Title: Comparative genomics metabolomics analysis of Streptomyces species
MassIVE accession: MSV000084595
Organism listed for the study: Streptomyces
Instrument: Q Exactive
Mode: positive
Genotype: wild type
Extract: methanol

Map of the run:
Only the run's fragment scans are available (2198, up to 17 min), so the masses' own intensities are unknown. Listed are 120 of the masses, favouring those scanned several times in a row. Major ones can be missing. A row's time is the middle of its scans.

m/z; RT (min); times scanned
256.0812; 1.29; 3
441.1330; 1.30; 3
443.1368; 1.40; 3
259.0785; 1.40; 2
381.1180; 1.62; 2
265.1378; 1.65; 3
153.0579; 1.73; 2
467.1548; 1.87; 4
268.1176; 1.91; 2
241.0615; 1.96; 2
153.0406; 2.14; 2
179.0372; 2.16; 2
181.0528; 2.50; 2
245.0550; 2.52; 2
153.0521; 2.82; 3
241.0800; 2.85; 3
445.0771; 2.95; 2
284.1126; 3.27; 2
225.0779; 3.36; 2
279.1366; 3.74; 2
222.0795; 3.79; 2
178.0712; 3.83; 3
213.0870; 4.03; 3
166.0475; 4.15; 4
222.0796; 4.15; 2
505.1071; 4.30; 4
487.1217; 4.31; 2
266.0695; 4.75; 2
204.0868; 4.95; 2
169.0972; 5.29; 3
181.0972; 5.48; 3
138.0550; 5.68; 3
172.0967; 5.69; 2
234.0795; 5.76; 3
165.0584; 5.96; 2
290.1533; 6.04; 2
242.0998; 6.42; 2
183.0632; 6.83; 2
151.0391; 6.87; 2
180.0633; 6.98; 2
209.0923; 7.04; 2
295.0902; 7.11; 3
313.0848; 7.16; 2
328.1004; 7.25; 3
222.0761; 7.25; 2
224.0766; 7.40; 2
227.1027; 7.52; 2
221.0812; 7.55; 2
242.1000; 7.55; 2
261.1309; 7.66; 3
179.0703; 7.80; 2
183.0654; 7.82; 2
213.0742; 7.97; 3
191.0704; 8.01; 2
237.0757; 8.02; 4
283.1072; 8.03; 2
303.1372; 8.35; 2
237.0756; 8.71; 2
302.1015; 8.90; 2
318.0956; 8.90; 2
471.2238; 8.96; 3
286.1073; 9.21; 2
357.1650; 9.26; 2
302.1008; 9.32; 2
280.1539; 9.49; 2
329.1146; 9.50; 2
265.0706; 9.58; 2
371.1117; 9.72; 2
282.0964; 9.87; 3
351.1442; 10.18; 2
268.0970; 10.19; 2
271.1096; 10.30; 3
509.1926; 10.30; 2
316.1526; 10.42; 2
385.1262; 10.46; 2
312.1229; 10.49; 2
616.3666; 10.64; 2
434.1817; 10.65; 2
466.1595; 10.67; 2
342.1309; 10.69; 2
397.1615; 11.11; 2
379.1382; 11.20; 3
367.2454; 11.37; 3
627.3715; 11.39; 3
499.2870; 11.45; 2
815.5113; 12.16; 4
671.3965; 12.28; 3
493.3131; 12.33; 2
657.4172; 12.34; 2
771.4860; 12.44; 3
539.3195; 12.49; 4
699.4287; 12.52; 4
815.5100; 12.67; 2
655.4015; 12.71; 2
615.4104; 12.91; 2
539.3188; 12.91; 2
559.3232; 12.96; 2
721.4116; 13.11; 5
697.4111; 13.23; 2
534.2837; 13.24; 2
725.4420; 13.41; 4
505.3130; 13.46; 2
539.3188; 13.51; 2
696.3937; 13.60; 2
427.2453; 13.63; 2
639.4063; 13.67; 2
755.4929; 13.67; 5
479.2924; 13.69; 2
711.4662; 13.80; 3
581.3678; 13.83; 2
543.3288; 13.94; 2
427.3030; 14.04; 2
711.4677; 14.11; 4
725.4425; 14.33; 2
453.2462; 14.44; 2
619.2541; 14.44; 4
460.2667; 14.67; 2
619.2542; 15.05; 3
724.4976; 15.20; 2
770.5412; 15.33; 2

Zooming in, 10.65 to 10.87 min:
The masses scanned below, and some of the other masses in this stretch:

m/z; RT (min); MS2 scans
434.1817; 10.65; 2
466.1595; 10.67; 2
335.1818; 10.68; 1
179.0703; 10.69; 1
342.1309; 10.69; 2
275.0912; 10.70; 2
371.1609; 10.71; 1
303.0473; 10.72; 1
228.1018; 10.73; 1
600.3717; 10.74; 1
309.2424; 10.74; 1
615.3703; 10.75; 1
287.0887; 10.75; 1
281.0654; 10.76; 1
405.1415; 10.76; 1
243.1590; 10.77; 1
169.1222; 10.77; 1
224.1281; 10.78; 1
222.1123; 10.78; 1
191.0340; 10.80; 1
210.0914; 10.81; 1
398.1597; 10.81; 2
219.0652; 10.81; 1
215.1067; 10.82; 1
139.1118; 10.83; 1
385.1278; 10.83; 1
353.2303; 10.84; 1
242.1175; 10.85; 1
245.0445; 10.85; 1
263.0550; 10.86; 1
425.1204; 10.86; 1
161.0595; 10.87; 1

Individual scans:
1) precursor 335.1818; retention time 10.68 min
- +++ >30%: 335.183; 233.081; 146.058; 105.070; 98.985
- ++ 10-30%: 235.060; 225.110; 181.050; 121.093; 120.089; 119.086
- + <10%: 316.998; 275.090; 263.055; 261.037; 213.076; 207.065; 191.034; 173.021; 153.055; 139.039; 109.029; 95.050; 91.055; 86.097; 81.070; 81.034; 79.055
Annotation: Fragments with one fitting formula: 153.055 C8H9O3+, 139.039 C7H7O3+, 119.086 C9H11+, 109.029 C6H5O2+, 105.070 C8H9+, 95.050 C6H7O+, 91.055 C7H7+, 86.097 C5H12N+, 81.070 C6H9+, 81.034 C5H5O+.

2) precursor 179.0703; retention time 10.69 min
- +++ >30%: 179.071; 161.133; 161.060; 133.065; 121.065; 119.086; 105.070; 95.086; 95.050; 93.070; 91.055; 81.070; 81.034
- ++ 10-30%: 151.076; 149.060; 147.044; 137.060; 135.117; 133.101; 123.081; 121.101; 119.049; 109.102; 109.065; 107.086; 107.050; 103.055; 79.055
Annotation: Ion C10H11O3+, likely [M+H]+ of C10H10O3; structure open.
Annotated peaks: 79.055 C6H7+; 81.034 C5H5O+ loss of C5H6O2; 81.070 C6H9+ loss of C4H2O3; 91.055 C7H7+ loss of C3H4O3; 93.070 C7H9+ loss of C3H2O3; 95.050 C6H7O+ loss of C4H4O2; 95.086 C7H11+ loss of C3O3; 103.055 C8H7+ loss of C2H4O3; 105.070 C8H9+ loss of C2H2O3; 107.050 C7H7O+ loss of C3H4O2; 107.086 C8H11+ loss of C2O3; 109.065 C7H9O+ loss of C3H2O2; 119.049 C8H7O+ loss of C2H4O2; 121.065 C8H9O+ loss of C2H2O2; 123.081 C8H11O+ loss of C2O2; 133.065 C9H9O+ loss of CH2O2; 137.060 C8H9O2+ loss of C2H2O; 147.044 C9H7O2+ loss of CH4O; 149.060 C9H9O2+ loss of CH2O; 151.076 C9H11O2+ loss of CO; 161.060 C10H9O2+ loss of H2O; 179.071 precursor
Chance of each structure for C10H10O3 [M+H]+: Furfuryl alcohol, 5-furfuryl-, OCc1ccc(Cc2ccco2)o1, p=0.24; Difurfuryl ether, c1coc(COCc2ccco2)c1, p=0.10; C#CCCC(=O)OCc1ccco1 (in silico), p=0.03; other, p=0.63

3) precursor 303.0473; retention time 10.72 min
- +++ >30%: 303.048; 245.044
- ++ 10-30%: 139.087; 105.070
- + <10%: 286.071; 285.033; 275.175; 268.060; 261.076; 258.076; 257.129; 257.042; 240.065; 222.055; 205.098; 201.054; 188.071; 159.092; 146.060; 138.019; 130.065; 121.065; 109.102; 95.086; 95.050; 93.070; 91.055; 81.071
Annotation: Ion formula probably C13H12NaO7+.
Annotated peaks: 91.055 C7H7+; 105.070 C8H9+; 245.044 C13H9O5+; 257.042 C12H10NaO5+ loss of CH2O2; 303.048 precursor

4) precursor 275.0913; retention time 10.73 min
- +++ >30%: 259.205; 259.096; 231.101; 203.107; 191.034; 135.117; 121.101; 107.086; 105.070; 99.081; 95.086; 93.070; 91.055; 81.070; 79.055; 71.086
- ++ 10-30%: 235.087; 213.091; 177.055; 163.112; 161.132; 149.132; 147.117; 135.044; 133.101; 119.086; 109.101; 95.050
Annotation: Ion formula probably C15H15O5+.
Annotated peaks: 79.055 C6H7+; 81.070 C6H9+; 91.055 C7H7+; 93.070 C7H9+; 95.050 C6H7O+; 95.086 C7H11+; 105.070 C8H9+; 107.086 C8H11+; 119.086 C9H11+; 135.044 C8H7O2+; 177.055 C10H9O3+ loss of C5H6O2; 191.034 C10H7O4+ loss of C5H8O; 203.107 C13H15O2+ loss of C2O3; 213.091 C14H13O2+ loss of CH2O3; 231.101 C14H15O3+ loss of CO2

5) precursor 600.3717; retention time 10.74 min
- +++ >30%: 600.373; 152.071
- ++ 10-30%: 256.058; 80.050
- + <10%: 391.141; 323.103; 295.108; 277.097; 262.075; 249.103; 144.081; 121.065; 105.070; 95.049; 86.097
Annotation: Fragments with one fitting formula: 152.071 C8H10NO2+, 80.050 C5H6N+.

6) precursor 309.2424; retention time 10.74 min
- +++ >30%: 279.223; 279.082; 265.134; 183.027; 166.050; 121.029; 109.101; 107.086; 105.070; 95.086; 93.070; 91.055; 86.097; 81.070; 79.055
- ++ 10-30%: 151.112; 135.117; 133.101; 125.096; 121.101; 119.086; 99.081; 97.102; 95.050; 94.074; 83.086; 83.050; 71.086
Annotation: Fragments with one fitting formula: 151.112 C10H15O+, 135.117 C10H15+, 133.101 C10H13+, 125.096 C8H13O+, 121.101 C9H13+, 119.086 C9H11+, 109.101 C8H13+, 107.086 C8H11+, 105.070 C8H9+, 99.081 C6H11O+, 97.102 C7H13+, 95.086 C7H11+, 95.050 C6H7O+, 93.070 C7H9+, 91.055 C7H7+, 86.097 C5H12N+, 83.086 C6H11+, 83.050 C5H7O+, 81.070 C6H9+, 79.055 C6H7+, 71.086 C5H11+. Often a marker: 91.055 (benzyl or tropylium), 86.097 (leucine or isoleucine immonium); isomers are possible.

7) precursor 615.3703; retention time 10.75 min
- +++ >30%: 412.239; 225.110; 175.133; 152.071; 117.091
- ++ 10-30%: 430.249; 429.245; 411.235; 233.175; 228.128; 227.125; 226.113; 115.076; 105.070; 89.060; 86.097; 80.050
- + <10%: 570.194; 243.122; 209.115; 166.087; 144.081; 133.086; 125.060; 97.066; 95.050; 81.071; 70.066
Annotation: Fragments with one fitting formula: 166.087 C9H12NO2+, 152.071 C8H10NO2+, 144.081 C10H10N+, 133.086 C6H13O3+, 125.060 C7H9O2+, 117.091 C6H13O2+, 115.076 C6H11O2+, 105.070 C8H9+, 97.066 C6H9O+, 89.060 C4H9O2+, 86.097 C5H12N+, 81.071 C6H9+, 80.050 C5H6N+.

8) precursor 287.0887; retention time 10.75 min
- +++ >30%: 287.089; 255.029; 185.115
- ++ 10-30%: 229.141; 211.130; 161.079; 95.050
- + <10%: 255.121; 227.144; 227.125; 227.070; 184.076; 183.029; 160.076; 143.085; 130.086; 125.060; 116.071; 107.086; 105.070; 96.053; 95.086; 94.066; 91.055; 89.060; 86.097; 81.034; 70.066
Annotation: Fragments with one fitting formula: 143.085 C11H11+, 130.086 C6H12NO2+, 125.060 C7H9O2+, 116.071 C5H10NO2+, 107.086 C8H11+, 105.070 C8H9+, 95.086 C7H11+, 95.050 C6H7O+, 94.066 C6H8N+, 91.055 C7H7+, 89.060 C4H9O2+, 86.097 C5H12N+, 81.034 C5H5O+, 70.066 C4H8N+.

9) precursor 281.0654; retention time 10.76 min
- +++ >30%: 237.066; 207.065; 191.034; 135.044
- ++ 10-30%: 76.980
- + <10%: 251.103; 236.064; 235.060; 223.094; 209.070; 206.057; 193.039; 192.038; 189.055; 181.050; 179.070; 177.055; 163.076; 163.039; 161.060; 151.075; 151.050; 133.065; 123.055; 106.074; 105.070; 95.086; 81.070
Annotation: Ion C13H13O7+, likely [M+H]+ of C13H12O7; structure open.
Annotated peaks: 105.070 C8H9+; 135.044 C8H7O2+; 161.060 C10H9O2+; 163.039 C9H7O3+; 179.070 C10H11O3+; 189.055 C11H9O3+ loss of C2H4O4; 191.034 C10H7O4+ loss of C3H6O3; 207.065 C11H11O4+ loss of C2H2O3; 235.060 C12H11O5+ loss of CH2O2
Chance of each structure for C13H12O7 [M+H]+: Diaportinic acid, COc1cc(O)c2c(=O)oc(CC(O)C(=O)O)cc2c1, p=0.20; other, p=0.80

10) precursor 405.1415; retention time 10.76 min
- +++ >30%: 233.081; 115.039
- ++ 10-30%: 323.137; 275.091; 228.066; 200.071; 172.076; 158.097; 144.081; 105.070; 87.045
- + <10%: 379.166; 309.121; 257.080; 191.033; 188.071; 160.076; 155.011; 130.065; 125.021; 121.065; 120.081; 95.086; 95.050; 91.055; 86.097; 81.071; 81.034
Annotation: Ion C21H22N2NaO5+, likely [M+Na]+ of C21H22N2O5; structure open. A better scan would help confirm this.
Annotated peaks: 81.034 C5H5O+; 81.071 C6H9+; 86.097 C5H12N+; 87.045 C4H7O2+; 91.055 C7H7+; 95.050 C6H7O+; 95.086 C7H11+; 105.070 C8H9+; 115.039 C5H7O3+; 120.081 C8H10N+; 121.065 C8H9O+; 125.021 C4H6NaO3+; 130.065 C9H8N+; 144.081 C10H10N+; 158.097 C11H12N+; 160.076 C10H10NO+; 172.076 C11H10NO+; 188.071 C11H10NO2+; 200.071 C12H10NO2+; 228.066 C13H10NO3+; 233.081 C13H13O4+; 257.080 C13H14NaO4+; 275.091 C15H15O5+; 323.137 C17H20N2NaO3+ loss of C4H2O2

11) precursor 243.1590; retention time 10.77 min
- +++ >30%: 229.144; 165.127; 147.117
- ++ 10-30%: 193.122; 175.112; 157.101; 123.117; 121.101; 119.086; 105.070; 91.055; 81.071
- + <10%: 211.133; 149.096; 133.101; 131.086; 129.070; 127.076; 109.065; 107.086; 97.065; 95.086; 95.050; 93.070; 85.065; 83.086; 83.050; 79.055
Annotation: Tentatively the lipid FA 12:2;O2 methyl ester (C13H22O4, [M+H]+).
Annotated peaks: 79.055 C6H7+; 81.071 C6H9+; 91.055 C7H7+; 93.070 C7H9+; 95.050 C6H7O+; 95.086 C7H11+; 97.065 C6H9O+; 105.070 C8H9+; 107.086 C8H11+; 109.065 C7H9O+; 119.086 C9H11+; 121.101 C9H13+; 123.117 C9H15+; 129.070 C10H9+; 131.086 C10H11+; 133.101 C10H13+; 147.117 C11H15+; 157.101 C12H13+; 165.127 C11H17O+ loss of C2H6O3; 175.112 C12H15O+; 193.122 C12H17O2+; 211.133 C12H19O3+ loss of CH4O; 229.144 C12H21O4+ loss of CH2

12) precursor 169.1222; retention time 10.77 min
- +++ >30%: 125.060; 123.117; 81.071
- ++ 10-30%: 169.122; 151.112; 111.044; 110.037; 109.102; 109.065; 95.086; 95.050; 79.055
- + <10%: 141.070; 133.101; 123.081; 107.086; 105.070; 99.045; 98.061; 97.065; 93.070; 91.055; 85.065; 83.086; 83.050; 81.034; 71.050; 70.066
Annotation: Ion C10H17O2+, likely [M+H]+ of C10H16O2; structure open.
Annotated peaks: 71.050 C4H7O+ loss of C6H10O; 79.055 C6H7+ loss of C4H10O2; 81.034 C5H5O+ loss of C5H12O; 81.071 C6H9+ loss of C4H8O2; 83.050 C5H7O+ loss of C5H10O; 85.065 C5H9O+ loss of C5H8O; 91.055 C7H7+; 93.070 C7H9+ loss of C3H8O2; 95.050 C6H7O+ loss of C4H10O; 95.086 C7H11+ loss of C3H6O2; 97.065 C6H9O+ loss of C4H8O; 99.045 C5H7O2+ loss of C5H10; 105.070 C8H9+; 107.086 C8H11+ loss of C2H6O2; 109.065 C7H9O+ loss of C3H8O; 109.102 C8H13+ loss of C2H4O2; 111.044 C6H7O2+ loss of C4H10; 123.081 C8H11O+ loss of C2H6O; 123.117 C9H15+ loss of CH2O2; 125.060 C7H9O2+ loss of C3H8; 133.101 C10H13+ loss of 2 H2O; 151.112 C10H15O+ loss of H2O; 169.122 precursor
Chance of each structure for C10H16O2 [M+H]+: Chrysanthemic acid, CC(C)=CC1C(C(=O)O)C1(C)C, p=0.07; CC1COC(=O)C2C(C)CCC12, p=0.07; other, p=0.86

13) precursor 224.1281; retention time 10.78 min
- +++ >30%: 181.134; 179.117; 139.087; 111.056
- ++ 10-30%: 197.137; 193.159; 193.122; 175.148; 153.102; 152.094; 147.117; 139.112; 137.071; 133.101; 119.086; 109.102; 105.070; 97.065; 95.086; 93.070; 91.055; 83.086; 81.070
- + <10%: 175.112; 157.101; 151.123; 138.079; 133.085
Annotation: Ion formula probably C12H18NO3+. Some main peaks are unassigned, so the spectrum may be mixed.

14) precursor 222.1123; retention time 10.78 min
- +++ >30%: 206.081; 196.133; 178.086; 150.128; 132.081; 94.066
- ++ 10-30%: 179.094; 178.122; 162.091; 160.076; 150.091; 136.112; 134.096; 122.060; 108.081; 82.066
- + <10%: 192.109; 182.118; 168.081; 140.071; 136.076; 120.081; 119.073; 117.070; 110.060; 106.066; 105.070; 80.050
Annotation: Ion formula probably C12H16NO3+.
Annotated peaks: 80.050 C5H6N+; 82.066 C5H8N+; 94.066 C6H8N+; 105.070 C8H9+; 106.066 C7H8N+; 108.081 C7H10N+; 110.060 C6H8NO+; 117.070 C9H9+; 122.060 C7H8NO+; 132.081 C9H10N+ loss of C3H6O3; 134.096 C9H12N+ loss of C3H4O3; 136.076 C8H10NO+ loss of C4H6O2; 136.112 C9H14N+ loss of C3H2O3; 140.071 C7H10NO2+ loss of C5H6O; 150.091 C9H12NO+ loss of C3H4O2; 150.128 C10H16N+ loss of C2O3; 160.076 C10H10NO+ loss of C2H6O2; 162.091 C10H12NO+ loss of C2H4O2; 178.086 C10H12NO2+ loss of C2H4O; 178.122 C11H16NO+ loss of CO2; 179.094 C10H13NO2+•; 206.081 C11H12NO3+ loss of CH4

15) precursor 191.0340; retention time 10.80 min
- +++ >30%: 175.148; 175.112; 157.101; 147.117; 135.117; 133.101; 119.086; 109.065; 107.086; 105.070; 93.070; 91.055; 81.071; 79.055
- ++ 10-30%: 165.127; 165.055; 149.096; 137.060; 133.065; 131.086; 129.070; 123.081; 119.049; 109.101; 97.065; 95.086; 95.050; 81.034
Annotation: Composition C10H7O4+; not identified further. Possibly formed in the source. Some main peaks are unassigned, so the spectrum may be mixed.

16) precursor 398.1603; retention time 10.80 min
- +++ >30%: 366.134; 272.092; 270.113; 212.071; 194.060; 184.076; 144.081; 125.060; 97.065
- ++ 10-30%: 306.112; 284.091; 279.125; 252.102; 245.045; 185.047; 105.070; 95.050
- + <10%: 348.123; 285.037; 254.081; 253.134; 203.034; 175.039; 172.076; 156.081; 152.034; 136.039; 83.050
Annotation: Best formula C22H23NO6 as [M+H]+; not identified further.
Annotated peaks: 83.050 C5H7O+; 95.050 C6H7O+; 97.065 C6H9O+; 105.070 C8H9+; 125.060 C7H9O2+; 136.039 C7H6NO2+; 144.081 C10H10N+; 152.034 C7H6NO3+; 156.081 C11H10N+; 172.076 C11H10NO+; 175.039 C10H7O3+; 184.076 C12H10NO+; 185.047 C11H7NO2+•; 194.060 C13H8NO+; 203.034 C11H7O4+; 212.071 C13H10NO2+; 245.045 C13H9O5+; 252.102 C16H14NO2+; 270.113 C16H16NO3+; 272.092 C15H14NO4+; 279.125 C18H17NO2+•; 306.112 C19H16NO3+ loss of C3H8O3; 348.123 C21H18NO4+; 366.134 C21H20NO5+ loss of CH4O

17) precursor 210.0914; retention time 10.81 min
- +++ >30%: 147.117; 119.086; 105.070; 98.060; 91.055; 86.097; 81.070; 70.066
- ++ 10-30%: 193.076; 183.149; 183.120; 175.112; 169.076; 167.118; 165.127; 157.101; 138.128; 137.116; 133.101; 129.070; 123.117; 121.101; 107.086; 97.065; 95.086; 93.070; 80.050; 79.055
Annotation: Ion formula probably C14H12NO+. Another ion of the same compound would help confirm this.

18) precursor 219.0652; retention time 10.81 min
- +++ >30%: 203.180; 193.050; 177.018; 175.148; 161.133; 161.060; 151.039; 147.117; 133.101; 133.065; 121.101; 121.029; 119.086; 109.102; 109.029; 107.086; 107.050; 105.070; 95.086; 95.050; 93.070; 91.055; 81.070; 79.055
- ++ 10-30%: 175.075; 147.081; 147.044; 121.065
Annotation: Ion formula probably C12H11O4+.
Annotated peaks: 79.055 C6H7+; 91.055 C7H7+; 95.050 C6H7O+; 105.070 C8H9+; 107.050 C7H7O+; 109.029 C6H5O2+; 119.086 C9H11+ loss of C3O4; 121.029 C7H5O2+ loss of C5H6O2; 121.065 C8H9O+ loss of C4H2O3; 133.065 C9H9O+ loss of C3H2O3; 147.044 C9H7O2+ loss of C3H4O2; 147.081 C10H11O+ loss of C2O3; 151.039 C8H7O3+ loss of C4H4O; 161.060 C10H9O2+ loss of C2H2O2; 175.075 C11H11O2+ loss of CO2; 177.018 C9H5O4+ loss of C3H6; 193.050 C10H9O4+ loss of C2H2

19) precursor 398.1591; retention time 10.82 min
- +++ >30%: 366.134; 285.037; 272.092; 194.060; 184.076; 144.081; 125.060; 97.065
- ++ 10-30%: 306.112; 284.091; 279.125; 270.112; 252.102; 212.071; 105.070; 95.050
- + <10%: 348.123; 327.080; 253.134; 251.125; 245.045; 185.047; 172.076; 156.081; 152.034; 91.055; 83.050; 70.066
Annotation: Neutral losses: CH4O to 366.134, C6H10O4 to 252.102. Ranked ion formulas (unconfirmed): C22H24NO6+, score 0.59. Top candidate: [M+H]+ of C22H23NO6. Under C22H24NO6+: assigned ions: 366.134 C21H20NO5+, 348.123 C21H18NO4+, 306.112 C19H16NO3+, 272.092 C15H14NO4+, 270.112 C16H16NO3+, 252.102 C16H14NO2+, 245.045 C13H9O5+, 212.071 C13H10NO2+, 194.060 C13H8NO+, 184.076 C12H10NO+, 172.076 C11H10NO+, 156.081 C11H10N+, 152.034 C7H6NO3+, 144.081 C10H10N+, 125.060 C7H9O2+, 105.070 C8H9+, 97.065 C6H9O+, 95.050 C6H7O+, 91.055 C7H7+, 83.050 C5H7O+, 70.066 C4H8N+.

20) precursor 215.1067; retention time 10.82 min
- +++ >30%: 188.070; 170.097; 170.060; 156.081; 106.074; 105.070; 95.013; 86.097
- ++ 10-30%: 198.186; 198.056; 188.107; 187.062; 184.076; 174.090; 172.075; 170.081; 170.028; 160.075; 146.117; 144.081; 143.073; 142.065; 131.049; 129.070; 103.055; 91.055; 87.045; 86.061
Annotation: Fragments with one fitting formula: 170.097 C12H12N+, 156.081 C11H10N+, 144.081 C10H10N+, 129.070 C10H9+, 105.070 C8H9+, 103.055 C8H7+, 95.013 C5H3O2+, 91.055 C7H7+, 87.045 C4H7O2+, 86.097 C5H12N+. Often a marker: 91.055 (benzyl or tropylium); isomers are possible.

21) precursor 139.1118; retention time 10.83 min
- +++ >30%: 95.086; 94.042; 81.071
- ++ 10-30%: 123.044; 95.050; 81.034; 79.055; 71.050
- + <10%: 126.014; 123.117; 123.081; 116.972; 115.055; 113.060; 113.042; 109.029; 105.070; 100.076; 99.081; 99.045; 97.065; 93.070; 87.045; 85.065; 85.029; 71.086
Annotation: Composition C9H15O+; not identified further.
Annotated peaks: 71.050 C4H7O+ loss of C5H8; 71.086 C5H11+ loss of C4H4O; 79.055 C6H7+ loss of C3H8O; 81.034 C5H5O+ loss of C4H10; 81.071 C6H9+ loss of C3H6O; 85.065 C5H9O+ loss of C4H6; 95.050 C6H7O+ loss of C3H8; 95.086 C7H11+ loss of C2H4O; 99.081 C6H11O+ loss of C3H4; 123.081 C8H11O+ loss of CH4

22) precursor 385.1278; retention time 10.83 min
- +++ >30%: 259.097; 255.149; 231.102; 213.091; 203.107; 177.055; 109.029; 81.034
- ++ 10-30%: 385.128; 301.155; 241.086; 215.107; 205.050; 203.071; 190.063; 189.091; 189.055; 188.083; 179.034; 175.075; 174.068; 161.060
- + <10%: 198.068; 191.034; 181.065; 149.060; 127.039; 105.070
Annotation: Ion formula probably C21H21O7+.
Annotated peaks: 81.034 C5H5O+; 105.070 C8H9+; 109.029 C6H5O2+; 127.039 C6H7O3+; 149.060 C9H9O2+; 161.060 C10H9O2+; 174.068 C11H10O2+•; 175.075 C11H11O2+; 177.055 C10H9O3+; 179.034 C9H7O4+; 181.065 C13H9O+; 188.083 C12H12O2+•; 189.055 C11H9O3+; 189.091 C12H13O2+; 190.063 C11H10O3+•; 191.034 C10H7O4+; 203.071 C12H11O3+; 203.107 C13H15O2+; 205.050 C11H9O4+; 213.091 C14H13O2+; 215.107 C14H15O2+; 231.102 C14H15O3+; 241.086 C15H13O3+; 259.097 C15H15O4+; 385.128 precursor

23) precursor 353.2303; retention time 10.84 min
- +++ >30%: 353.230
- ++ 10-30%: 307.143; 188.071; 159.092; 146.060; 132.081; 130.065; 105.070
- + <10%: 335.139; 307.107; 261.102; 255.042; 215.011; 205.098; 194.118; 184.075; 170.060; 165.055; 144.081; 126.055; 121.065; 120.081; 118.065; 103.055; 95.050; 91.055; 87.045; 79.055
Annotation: Fragments with one fitting formula: 159.092 C10H11N2+, 144.081 C10H10N+, 132.081 C9H10N+, 130.065 C9H8N+, 126.055 C6H8NO2+, 121.065 C8H9O+, 120.081 C8H10N+, 118.065 C8H8N+, 105.070 C8H9+, 103.055 C8H7+, 95.050 C6H7O+, 91.055 C7H7+, 87.045 C4H7O2+, 79.055 C6H7+. Often a marker: 159.092 (tryptophan immonium), 130.065 (indole methylene), 120.081 (phenylalanine immonium); isomers are possible.

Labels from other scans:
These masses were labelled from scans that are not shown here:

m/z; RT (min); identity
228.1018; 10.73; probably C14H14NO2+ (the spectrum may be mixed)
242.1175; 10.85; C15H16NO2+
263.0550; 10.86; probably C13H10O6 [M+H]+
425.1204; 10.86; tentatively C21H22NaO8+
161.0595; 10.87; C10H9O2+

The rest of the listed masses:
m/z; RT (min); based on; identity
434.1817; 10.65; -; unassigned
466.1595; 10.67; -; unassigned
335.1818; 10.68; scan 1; unassigned
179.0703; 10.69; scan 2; probably C10H10O3 [M+H]+
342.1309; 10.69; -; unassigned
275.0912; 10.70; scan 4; tentatively C15H15O5+
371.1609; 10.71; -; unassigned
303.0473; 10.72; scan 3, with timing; probably [M+Na]+ of the molecule that gives 281.0654 (C13H12O7)
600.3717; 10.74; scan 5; unassigned
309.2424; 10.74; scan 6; unassigned
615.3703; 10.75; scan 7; unassigned
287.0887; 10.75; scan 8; unassigned
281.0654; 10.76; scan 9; probably C13H12O7 [M+H]+
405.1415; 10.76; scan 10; probably C21H22N2O5 [M+Na]+
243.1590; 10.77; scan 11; tentatively FA 12:2;O2 methyl ester, C13H22O4 [M+H]+
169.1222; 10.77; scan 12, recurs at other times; probably C10H16O2 [M+H]+ (perhaps background, or a peak's tail)
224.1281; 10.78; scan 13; tentatively C12H18NO3+ (the spectrum may be mixed)
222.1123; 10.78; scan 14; tentatively C12H16NO3+
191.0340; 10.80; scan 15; probably C10H7O4+ (the spectrum may be mixed)
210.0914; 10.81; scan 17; tentatively C14H12NO+
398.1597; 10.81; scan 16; probably C22H23NO6 [M+H]+
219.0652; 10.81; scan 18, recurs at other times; tentatively C12H11O4+ (perhaps background, or a peak's tail)
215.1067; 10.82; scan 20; unassigned
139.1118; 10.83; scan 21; C9H15O+
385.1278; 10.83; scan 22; tentatively C21H21O7+
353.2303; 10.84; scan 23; unassigned
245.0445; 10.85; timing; probably [M+H-H2O]+ of the molecule that gives 263.0550 (C13H10O6)

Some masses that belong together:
- At 10.76 min, 2 masses probably come from one molecule, C13H12O7: 281.0654 [M+H]+ and 303.0473 [M+Na]+.
- At 10.86 min, 2 masses probably come from one molecule, C13H10O6: 263.0550 [M+H]+ and 245.0445 [M+H-H2O]+.